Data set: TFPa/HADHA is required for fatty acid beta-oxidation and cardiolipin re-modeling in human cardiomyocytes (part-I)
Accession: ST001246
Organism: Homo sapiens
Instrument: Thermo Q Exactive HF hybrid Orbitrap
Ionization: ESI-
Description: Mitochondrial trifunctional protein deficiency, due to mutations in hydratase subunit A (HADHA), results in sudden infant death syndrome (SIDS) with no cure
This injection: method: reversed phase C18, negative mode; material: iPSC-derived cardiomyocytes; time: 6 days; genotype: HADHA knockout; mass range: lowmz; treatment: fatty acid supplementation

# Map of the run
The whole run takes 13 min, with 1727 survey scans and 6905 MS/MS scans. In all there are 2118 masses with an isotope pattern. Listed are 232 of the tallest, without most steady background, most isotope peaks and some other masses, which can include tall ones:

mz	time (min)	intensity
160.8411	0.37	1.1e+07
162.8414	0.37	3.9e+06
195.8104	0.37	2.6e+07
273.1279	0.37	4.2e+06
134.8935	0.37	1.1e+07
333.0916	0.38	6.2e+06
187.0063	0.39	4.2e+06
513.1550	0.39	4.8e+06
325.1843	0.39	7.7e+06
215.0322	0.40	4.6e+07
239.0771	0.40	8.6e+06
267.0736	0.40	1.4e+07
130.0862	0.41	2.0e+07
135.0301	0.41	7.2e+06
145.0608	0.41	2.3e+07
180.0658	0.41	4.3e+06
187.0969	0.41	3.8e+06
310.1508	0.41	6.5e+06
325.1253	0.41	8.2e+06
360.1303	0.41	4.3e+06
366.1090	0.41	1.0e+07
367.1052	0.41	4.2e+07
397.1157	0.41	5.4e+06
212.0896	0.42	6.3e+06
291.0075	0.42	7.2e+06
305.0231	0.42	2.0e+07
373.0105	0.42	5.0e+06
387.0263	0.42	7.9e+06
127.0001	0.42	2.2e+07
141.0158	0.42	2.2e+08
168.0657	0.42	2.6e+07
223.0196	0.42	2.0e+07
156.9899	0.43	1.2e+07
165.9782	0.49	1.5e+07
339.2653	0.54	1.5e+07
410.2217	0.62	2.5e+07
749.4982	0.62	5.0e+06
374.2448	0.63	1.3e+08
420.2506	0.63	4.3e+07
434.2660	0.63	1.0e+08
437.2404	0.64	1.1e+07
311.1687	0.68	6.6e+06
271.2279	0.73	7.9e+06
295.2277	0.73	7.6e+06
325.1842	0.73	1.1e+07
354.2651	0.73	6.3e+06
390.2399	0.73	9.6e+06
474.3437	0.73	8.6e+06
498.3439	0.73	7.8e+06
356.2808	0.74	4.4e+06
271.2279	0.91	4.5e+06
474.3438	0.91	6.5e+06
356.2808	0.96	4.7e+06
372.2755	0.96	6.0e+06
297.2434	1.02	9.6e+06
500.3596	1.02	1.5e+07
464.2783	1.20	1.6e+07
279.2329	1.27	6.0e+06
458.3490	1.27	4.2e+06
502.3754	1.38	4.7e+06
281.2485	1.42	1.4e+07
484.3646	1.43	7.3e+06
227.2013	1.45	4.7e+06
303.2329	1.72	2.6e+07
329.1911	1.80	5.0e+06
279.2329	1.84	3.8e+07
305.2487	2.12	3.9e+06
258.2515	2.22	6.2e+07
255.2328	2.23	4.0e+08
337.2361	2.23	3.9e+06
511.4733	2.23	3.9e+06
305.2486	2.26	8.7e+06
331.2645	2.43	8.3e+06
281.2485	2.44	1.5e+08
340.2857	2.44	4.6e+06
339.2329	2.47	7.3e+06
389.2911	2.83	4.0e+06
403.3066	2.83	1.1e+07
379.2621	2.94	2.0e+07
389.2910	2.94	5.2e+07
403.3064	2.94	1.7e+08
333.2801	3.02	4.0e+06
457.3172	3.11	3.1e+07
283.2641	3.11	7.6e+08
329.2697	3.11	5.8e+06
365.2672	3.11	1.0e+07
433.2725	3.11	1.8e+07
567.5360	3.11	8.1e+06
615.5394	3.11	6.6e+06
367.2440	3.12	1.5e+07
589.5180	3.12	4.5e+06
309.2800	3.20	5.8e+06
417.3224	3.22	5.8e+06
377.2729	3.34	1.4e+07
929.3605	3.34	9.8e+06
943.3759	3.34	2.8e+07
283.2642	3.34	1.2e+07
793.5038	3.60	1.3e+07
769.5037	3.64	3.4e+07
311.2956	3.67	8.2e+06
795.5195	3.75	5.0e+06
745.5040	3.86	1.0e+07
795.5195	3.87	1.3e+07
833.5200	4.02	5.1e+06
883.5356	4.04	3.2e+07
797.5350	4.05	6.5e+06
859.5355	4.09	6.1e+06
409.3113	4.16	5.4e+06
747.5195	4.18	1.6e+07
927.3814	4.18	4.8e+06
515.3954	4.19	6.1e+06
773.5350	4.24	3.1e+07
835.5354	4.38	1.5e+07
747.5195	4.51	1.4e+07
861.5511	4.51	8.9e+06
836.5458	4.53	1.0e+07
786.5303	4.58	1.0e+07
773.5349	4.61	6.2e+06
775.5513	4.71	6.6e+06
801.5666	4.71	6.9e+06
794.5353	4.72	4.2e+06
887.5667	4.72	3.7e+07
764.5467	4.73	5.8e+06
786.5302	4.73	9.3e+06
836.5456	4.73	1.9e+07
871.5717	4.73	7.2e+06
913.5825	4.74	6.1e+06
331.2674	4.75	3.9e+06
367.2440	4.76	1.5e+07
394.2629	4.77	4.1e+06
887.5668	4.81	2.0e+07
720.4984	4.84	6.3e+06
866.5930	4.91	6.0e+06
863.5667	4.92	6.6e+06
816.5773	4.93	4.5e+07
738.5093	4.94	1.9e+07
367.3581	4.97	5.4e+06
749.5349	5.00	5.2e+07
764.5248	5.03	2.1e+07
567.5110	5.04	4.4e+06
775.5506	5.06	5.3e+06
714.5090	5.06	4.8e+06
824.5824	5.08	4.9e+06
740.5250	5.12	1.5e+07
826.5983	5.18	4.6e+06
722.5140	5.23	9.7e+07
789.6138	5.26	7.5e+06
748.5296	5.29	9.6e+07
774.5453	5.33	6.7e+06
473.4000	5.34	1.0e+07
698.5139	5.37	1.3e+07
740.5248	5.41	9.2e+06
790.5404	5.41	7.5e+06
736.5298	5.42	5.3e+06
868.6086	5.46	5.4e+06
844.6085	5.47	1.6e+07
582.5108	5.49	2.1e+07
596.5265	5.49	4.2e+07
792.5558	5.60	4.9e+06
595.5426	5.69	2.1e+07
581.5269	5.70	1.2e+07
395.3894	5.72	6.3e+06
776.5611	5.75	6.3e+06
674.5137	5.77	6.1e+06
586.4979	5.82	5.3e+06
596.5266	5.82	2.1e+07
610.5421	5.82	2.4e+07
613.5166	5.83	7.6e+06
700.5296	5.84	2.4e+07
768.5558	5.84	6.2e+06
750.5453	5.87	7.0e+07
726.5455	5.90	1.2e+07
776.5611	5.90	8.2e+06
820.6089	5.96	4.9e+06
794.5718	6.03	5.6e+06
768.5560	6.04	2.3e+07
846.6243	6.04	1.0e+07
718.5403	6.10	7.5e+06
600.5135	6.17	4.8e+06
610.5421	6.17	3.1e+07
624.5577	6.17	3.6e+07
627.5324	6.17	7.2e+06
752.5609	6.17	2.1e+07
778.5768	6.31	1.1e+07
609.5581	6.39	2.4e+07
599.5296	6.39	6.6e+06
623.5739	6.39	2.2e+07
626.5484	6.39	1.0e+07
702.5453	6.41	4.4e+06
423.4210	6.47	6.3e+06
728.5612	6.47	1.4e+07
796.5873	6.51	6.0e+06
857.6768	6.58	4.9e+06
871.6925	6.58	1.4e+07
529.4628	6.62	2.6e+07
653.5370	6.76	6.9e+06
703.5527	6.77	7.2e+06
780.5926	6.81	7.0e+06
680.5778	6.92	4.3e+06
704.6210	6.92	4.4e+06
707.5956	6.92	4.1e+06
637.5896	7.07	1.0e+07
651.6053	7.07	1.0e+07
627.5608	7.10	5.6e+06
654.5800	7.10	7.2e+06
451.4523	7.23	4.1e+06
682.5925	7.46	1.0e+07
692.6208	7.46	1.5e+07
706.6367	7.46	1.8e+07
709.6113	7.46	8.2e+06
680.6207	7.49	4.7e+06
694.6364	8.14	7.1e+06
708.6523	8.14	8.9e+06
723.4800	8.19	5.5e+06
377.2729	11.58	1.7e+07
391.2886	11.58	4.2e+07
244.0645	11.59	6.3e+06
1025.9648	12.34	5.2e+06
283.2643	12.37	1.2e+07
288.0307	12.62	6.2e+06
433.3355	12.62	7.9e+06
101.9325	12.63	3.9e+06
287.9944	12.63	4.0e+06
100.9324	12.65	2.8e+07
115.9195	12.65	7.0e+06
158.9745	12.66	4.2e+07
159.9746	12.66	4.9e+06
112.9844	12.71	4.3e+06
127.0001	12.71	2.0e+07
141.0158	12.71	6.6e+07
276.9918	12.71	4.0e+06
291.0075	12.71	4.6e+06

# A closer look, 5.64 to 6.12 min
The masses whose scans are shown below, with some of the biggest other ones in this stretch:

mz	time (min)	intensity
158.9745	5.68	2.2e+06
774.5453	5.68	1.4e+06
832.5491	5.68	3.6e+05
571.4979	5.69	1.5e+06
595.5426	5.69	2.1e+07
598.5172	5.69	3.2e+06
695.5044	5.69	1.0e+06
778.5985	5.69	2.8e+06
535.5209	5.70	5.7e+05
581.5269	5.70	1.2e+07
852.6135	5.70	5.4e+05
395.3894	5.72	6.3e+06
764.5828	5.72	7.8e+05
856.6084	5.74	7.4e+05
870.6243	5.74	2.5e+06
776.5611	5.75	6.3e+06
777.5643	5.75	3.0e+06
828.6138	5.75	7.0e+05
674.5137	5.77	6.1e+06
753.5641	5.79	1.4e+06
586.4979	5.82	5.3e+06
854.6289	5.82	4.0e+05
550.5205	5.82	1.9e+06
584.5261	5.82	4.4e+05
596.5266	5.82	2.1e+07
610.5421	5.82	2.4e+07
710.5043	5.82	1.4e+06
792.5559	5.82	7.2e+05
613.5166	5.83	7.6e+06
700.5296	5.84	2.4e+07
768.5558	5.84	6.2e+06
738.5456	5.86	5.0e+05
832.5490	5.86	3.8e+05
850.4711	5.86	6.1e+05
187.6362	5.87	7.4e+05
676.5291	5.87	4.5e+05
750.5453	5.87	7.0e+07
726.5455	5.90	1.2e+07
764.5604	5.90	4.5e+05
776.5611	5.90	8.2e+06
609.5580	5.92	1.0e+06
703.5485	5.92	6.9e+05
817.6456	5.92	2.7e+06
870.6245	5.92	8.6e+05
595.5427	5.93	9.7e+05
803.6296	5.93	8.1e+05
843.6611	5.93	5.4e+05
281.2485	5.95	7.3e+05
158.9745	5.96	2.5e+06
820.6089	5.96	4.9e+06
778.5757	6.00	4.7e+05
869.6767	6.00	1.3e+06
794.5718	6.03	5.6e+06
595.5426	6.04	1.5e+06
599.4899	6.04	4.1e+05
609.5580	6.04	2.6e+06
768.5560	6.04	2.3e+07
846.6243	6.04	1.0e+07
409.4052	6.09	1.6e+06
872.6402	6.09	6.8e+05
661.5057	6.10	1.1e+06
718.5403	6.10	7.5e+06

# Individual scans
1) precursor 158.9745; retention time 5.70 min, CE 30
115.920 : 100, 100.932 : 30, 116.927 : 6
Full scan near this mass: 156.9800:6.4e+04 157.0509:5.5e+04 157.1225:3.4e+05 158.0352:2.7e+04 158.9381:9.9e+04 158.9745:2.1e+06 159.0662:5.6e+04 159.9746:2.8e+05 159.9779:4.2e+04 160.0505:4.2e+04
Reads as inorganic or metal-containing ion.

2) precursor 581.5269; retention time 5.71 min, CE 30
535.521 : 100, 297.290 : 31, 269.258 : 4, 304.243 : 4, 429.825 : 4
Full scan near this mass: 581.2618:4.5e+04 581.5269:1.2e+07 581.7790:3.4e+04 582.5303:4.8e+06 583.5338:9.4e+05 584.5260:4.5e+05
Mass differences fit CH2O2 to 535.521. Ion formula C35H69N2O4-; adduct and structure open. This scan alone may not settle the call.

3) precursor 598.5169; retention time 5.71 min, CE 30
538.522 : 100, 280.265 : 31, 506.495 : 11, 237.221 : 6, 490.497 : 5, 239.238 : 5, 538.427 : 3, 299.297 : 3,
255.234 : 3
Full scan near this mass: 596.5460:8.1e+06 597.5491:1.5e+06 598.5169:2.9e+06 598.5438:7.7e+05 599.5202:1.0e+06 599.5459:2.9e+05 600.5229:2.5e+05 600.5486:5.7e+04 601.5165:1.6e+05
Elutes with scan 2, and together they fit one molecule, C34H68N2O2, as [M+HCOO]- there and [M+NO3]- here. From this scan alone: Candidate ion formulas, none certain: C34H68N3O5-, score 0.19.

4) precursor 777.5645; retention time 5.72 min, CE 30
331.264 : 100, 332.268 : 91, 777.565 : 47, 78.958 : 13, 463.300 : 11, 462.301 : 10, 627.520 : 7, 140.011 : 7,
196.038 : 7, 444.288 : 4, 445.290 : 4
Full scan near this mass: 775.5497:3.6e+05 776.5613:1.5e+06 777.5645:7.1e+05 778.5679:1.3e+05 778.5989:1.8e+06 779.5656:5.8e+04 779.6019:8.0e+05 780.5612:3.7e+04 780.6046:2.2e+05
Ion formula C45H79NO7P-; adduct and structure open. What was isolated is the M+1 isotope of that ion.

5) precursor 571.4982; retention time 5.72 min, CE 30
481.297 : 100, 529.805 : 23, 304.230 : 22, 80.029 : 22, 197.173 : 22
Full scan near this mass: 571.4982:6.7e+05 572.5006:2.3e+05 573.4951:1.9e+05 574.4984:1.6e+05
Appears at about the same time as scan 2, and together they fit one molecule, C34H68N2O2, as [M+HCOO]- there and [M+Cl]- here. So this ion is probably C34H68ClN2O2-.

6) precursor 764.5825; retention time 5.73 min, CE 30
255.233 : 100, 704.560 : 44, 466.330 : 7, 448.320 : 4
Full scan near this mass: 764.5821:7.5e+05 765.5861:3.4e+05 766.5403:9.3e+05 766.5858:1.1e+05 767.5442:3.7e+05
Mass differences fit C2H4O2 to 704.560. C41H83NO9P-; most likely C40H82NO7P as [M+HCOO]-. No structure assigned. Likely class: Glycerophospholipids.

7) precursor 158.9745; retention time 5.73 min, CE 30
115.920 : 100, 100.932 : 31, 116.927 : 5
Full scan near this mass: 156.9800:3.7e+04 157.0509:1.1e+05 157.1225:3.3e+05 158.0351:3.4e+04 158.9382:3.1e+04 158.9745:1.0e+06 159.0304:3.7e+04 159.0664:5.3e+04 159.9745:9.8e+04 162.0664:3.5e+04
Reads as inorganic or metal-containing ion.

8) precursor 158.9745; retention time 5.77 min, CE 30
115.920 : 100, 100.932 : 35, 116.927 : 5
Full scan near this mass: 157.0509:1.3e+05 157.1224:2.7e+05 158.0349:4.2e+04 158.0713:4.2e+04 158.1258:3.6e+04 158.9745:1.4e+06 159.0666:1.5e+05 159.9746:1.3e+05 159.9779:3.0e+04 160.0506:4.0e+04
Reads as inorganic or metal-containing ion.

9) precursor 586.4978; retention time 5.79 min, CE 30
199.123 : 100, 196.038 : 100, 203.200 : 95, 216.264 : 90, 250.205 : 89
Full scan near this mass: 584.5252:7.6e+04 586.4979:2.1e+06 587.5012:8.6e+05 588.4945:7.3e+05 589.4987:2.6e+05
Ion formula C35H69ClNO3-; adduct and structure open. Another ion of the same compound would help confirm this. Much of the strong signal is not assigned to this ion.

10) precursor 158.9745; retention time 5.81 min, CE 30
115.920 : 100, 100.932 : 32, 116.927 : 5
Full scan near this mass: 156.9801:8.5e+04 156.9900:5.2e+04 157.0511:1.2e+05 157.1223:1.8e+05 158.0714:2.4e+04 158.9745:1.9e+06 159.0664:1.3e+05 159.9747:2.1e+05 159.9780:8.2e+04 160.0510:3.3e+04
Reads as inorganic or metal-containing ion.

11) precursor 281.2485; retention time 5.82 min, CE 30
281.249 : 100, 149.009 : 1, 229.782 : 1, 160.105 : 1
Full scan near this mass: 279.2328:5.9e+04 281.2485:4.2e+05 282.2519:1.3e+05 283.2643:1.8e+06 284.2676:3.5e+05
Ion formula C18H33O2-; adduct and structure open. Possibly formed in the source.

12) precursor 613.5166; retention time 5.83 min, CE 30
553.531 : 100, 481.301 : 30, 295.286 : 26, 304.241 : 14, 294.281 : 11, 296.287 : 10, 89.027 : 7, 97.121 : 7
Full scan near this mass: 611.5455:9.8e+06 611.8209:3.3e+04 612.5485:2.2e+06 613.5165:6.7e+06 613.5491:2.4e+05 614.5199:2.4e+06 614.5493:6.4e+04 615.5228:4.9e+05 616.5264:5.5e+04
Appears at about the same time as scan 9, and together they fit one molecule, C35H69NO3, as [M+Cl]- there and [M+NO3]- here. Without that clue: Candidate ion formulas, none certain: C35H69N2O6-, score 0.55. If right, neutral C33H66N2O4, [M+CH3COO]-.

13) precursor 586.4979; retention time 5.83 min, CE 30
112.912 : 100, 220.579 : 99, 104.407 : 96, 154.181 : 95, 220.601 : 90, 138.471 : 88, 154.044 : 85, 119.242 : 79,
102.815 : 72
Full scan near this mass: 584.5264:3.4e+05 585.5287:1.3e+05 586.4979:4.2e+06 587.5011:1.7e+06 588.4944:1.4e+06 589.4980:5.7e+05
Ion formula C35H69ClNO3-; adduct and structure open. Another ion of the same compound would help confirm this. Much of the strong signal is not assigned to this ion.

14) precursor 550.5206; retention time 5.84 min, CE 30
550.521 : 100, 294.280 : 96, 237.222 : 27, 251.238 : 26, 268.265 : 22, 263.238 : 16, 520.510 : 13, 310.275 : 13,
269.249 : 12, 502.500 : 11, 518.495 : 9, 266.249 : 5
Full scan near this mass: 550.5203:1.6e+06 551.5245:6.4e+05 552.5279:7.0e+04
Elutes with scan 9, and together they fit one molecule, C35H69NO3, as [M+Cl]- there and [M-H]- here. Cer 35:1;O2, C35H69NO3, [M-H]- (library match). Sum composition; the individual chains are not resolved.

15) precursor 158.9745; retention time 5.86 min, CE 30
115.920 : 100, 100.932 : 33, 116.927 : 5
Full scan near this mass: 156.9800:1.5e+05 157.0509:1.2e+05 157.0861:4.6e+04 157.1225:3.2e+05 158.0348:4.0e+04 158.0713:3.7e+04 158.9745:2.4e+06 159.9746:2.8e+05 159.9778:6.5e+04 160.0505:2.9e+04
Reads as inorganic or metal-containing ion.

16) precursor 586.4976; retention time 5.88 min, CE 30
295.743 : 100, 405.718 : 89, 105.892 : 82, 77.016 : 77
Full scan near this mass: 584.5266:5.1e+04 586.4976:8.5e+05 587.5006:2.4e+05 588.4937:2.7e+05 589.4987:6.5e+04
Elutes with scan 14, and together they fit one molecule, C35H69NO3, as [M-H]- there and [M+Cl]- here. That would make the ion C35H69ClNO3-.

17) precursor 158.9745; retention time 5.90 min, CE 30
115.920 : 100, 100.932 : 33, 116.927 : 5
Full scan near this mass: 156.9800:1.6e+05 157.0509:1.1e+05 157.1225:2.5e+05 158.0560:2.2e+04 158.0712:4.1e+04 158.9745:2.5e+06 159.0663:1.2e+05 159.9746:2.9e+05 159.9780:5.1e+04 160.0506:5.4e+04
Reads as inorganic or metal-containing ion.

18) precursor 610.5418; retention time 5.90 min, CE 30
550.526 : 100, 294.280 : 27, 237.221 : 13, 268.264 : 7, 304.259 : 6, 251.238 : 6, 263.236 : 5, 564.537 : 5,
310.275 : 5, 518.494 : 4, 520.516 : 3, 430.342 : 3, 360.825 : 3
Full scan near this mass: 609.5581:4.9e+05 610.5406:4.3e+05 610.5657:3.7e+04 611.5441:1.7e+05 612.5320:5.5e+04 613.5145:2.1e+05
Comes out with scan 14, and together they fit one molecule, C35H69NO3, as [M-H]- there and [M+CH3COO]- here. The ion is then C37H72NO5-.

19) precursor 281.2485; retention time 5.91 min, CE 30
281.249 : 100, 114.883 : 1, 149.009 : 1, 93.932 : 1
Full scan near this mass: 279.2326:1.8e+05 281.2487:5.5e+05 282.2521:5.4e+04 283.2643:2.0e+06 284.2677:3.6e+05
Ion formula C18H33O2-; adduct and structure open. Possibly formed in the source.

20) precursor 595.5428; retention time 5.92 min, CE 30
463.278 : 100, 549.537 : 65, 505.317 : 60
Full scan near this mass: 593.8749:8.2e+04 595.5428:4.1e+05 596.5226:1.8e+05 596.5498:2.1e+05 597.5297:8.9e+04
Mass differences fit CH2O2 to 549.537. Ion formula probably C36H71N2O4-. Much of the strong signal is not assigned to this ion.

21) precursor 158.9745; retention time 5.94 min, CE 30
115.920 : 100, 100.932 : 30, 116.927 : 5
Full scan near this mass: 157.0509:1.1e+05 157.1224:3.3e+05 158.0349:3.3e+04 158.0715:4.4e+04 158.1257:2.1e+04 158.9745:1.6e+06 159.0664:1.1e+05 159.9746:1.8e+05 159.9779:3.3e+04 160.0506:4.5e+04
Reads as inorganic or metal-containing ion.

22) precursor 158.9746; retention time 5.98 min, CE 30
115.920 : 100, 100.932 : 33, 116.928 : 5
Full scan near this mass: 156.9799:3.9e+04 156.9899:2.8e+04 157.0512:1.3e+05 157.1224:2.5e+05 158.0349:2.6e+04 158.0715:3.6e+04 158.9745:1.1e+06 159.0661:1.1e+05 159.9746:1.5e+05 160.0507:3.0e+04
Reads as inorganic or metal-containing ion.

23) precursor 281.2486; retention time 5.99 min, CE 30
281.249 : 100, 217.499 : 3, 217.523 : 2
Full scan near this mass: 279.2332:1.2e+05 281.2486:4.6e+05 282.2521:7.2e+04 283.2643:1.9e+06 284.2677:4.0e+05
Ion formula C18H33O2-; adduct and structure open. Possibly formed in the source.

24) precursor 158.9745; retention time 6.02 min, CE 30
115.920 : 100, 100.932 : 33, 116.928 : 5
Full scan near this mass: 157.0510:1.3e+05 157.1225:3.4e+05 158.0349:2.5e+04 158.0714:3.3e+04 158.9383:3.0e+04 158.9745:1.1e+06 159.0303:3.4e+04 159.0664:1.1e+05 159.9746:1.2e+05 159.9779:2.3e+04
Reads as inorganic or metal-containing ion.

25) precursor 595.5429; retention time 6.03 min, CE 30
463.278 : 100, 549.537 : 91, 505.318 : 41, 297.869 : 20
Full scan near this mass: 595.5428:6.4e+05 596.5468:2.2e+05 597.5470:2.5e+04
Mass differences fit CH2O2 to 549.537. Ion formula probably C36H71N2O4-. Much of the strong signal is not assigned to this ion.

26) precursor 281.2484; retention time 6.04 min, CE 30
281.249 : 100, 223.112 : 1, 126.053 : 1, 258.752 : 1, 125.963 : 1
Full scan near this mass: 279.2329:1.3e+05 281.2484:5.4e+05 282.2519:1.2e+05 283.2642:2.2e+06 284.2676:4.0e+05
Ion formula C18H33O2-; adduct and structure open. Possibly formed in the source.

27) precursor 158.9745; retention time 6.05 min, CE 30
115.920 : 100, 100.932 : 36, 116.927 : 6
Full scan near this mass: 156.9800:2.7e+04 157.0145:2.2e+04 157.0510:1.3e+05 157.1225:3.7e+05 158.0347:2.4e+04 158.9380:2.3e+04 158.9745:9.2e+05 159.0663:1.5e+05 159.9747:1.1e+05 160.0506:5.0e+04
Reads as inorganic or metal-containing ion.

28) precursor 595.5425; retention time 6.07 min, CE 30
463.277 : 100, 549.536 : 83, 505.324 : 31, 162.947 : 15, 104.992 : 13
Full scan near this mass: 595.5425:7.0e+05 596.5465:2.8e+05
Mass differences fit CH2O2 to 549.536. Ion formula probably C36H71N2O4-. Much of the strong signal is not assigned to this ion.

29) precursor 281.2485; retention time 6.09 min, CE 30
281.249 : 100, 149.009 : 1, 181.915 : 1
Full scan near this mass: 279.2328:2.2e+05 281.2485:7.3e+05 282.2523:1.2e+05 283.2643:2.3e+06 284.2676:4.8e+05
Ion formula C18H33O2-; adduct and structure open. Possibly formed in the source.

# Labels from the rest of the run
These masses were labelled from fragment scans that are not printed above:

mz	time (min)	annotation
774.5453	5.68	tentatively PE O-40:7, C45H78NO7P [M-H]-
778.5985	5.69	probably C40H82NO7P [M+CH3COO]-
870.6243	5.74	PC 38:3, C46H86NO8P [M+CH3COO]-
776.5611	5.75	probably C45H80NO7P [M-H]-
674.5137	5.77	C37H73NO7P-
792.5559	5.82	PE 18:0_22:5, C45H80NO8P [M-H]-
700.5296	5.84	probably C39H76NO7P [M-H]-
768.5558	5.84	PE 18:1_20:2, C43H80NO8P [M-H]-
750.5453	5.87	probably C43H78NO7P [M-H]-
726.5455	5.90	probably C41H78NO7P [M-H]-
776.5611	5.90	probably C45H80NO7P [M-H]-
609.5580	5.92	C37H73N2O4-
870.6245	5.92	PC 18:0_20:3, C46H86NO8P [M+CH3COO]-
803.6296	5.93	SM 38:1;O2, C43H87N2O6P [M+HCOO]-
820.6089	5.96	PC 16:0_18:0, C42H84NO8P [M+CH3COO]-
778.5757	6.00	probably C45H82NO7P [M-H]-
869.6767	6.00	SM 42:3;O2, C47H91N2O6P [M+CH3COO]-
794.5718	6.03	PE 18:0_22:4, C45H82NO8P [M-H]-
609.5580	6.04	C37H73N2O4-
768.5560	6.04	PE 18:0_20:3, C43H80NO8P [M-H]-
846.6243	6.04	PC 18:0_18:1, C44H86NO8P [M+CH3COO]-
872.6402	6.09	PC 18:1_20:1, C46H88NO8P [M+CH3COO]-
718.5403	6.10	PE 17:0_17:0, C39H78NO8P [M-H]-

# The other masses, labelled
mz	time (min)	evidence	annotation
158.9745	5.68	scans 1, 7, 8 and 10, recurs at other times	probably an inorganic or metal-containing ion (perhaps background, or a peak's tail)
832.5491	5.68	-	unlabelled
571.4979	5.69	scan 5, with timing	probably [M+Cl]- of the molecule that gives 581.5269 (C34H68N2O2)
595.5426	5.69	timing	probably [M+CH3COO]- of the molecule that gives 581.5269 (C34H68N2O2)
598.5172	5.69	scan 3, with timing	probably [M+NO3]- of the molecule that gives 581.5269 (C34H68N2O2)
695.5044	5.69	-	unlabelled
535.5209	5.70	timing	probably [M-H]- of the molecule that gives 581.5269 (C34H68N2O2)
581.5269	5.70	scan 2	probably C35H69N2O4-, which with 535.5209, 595.5426, 571.4979 and 598.5172 fits [M+HCOO]- of C34H68N2O2
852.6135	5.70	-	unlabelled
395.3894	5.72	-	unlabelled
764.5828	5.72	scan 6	probably C40H82NO7P [M+HCOO]-
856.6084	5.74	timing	probably [M+HCOO]- of the molecule that gives 870.6243 (PC 38:3)
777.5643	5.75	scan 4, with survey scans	probably an isotope peak of 776.5611
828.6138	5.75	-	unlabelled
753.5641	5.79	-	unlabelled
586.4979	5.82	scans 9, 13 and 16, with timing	probably [M+Cl]- of the molecule that gives 550.5205 (putatively Cer 35:1;O2)
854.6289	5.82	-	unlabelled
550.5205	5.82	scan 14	putatively Cer 35:1;O2, C35H69NO3 [M-H]-
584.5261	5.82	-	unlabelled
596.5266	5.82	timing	probably [M+HCOO]- of the molecule that gives 550.5205 (putatively Cer 35:1;O2)
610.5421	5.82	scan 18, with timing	probably [M+CH3COO]- of the molecule that gives 550.5205 (putatively Cer 35:1;O2)
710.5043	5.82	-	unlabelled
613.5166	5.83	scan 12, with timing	probably [M+NO3]- of the molecule that gives 550.5205 (putatively Cer 35:1;O2)
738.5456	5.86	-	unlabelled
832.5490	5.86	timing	probably [M-H+CH3COONa]- of the molecule that gives 750.5453 (C43H78NO7P)
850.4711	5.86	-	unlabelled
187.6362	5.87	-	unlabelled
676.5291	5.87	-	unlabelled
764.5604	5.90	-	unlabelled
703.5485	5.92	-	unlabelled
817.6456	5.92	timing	probably [M+CH3COO]- of the molecule that gives 803.6296 (SM 38:1;O2)
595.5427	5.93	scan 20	tentatively C36H71N2O4- (the spectrum may be mixed)
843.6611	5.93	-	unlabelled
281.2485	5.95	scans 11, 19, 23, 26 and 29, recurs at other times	probably C18H33O2- (perhaps background, or a peak's tail)
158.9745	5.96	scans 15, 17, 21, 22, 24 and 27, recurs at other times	probably an inorganic or metal-containing ion (perhaps background, or a peak's tail)
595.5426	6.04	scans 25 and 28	tentatively C36H71N2O4- (the spectrum may be mixed)
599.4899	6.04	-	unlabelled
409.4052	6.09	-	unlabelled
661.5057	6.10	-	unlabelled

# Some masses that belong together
- At 5.70 min, 5 masses probably come from one molecule, C34H68N2O2: 581.5269 [M+HCOO]-, 535.5209 [M-H]-, 595.5426 [M+CH3COO]-, 571.4979 [M+Cl]- and 598.5172 [M+NO3]-.
- At 5.74 min, 2 masses probably come from one molecule, PC 38:3 (C46H86NO8P): 870.6243 [M+CH3COO]- and 856.6084 [M+HCOO]-.
- At 5.82 min, 5 masses probably come from one molecule, putatively Cer 35:1;O2 (C35H69NO3): 550.5205 [M-H]-, 596.5266 [M+HCOO]-, 610.5421 [M+CH3COO]-, 586.4979 [M+Cl]- and 613.5166 [M+NO3]-.
- At 5.87 min, 2 masses probably come from one molecule, C43H78NO7P: 750.5453 [M-H]- and 832.5490 [M-H+CH3COONa]-.
- At 5.93 min, 2 masses probably come from one molecule, SM 38:1;O2 (C43H87N2O6P): 803.6296 [M+HCOO]- and 817.6456 [M+CH3COO]-.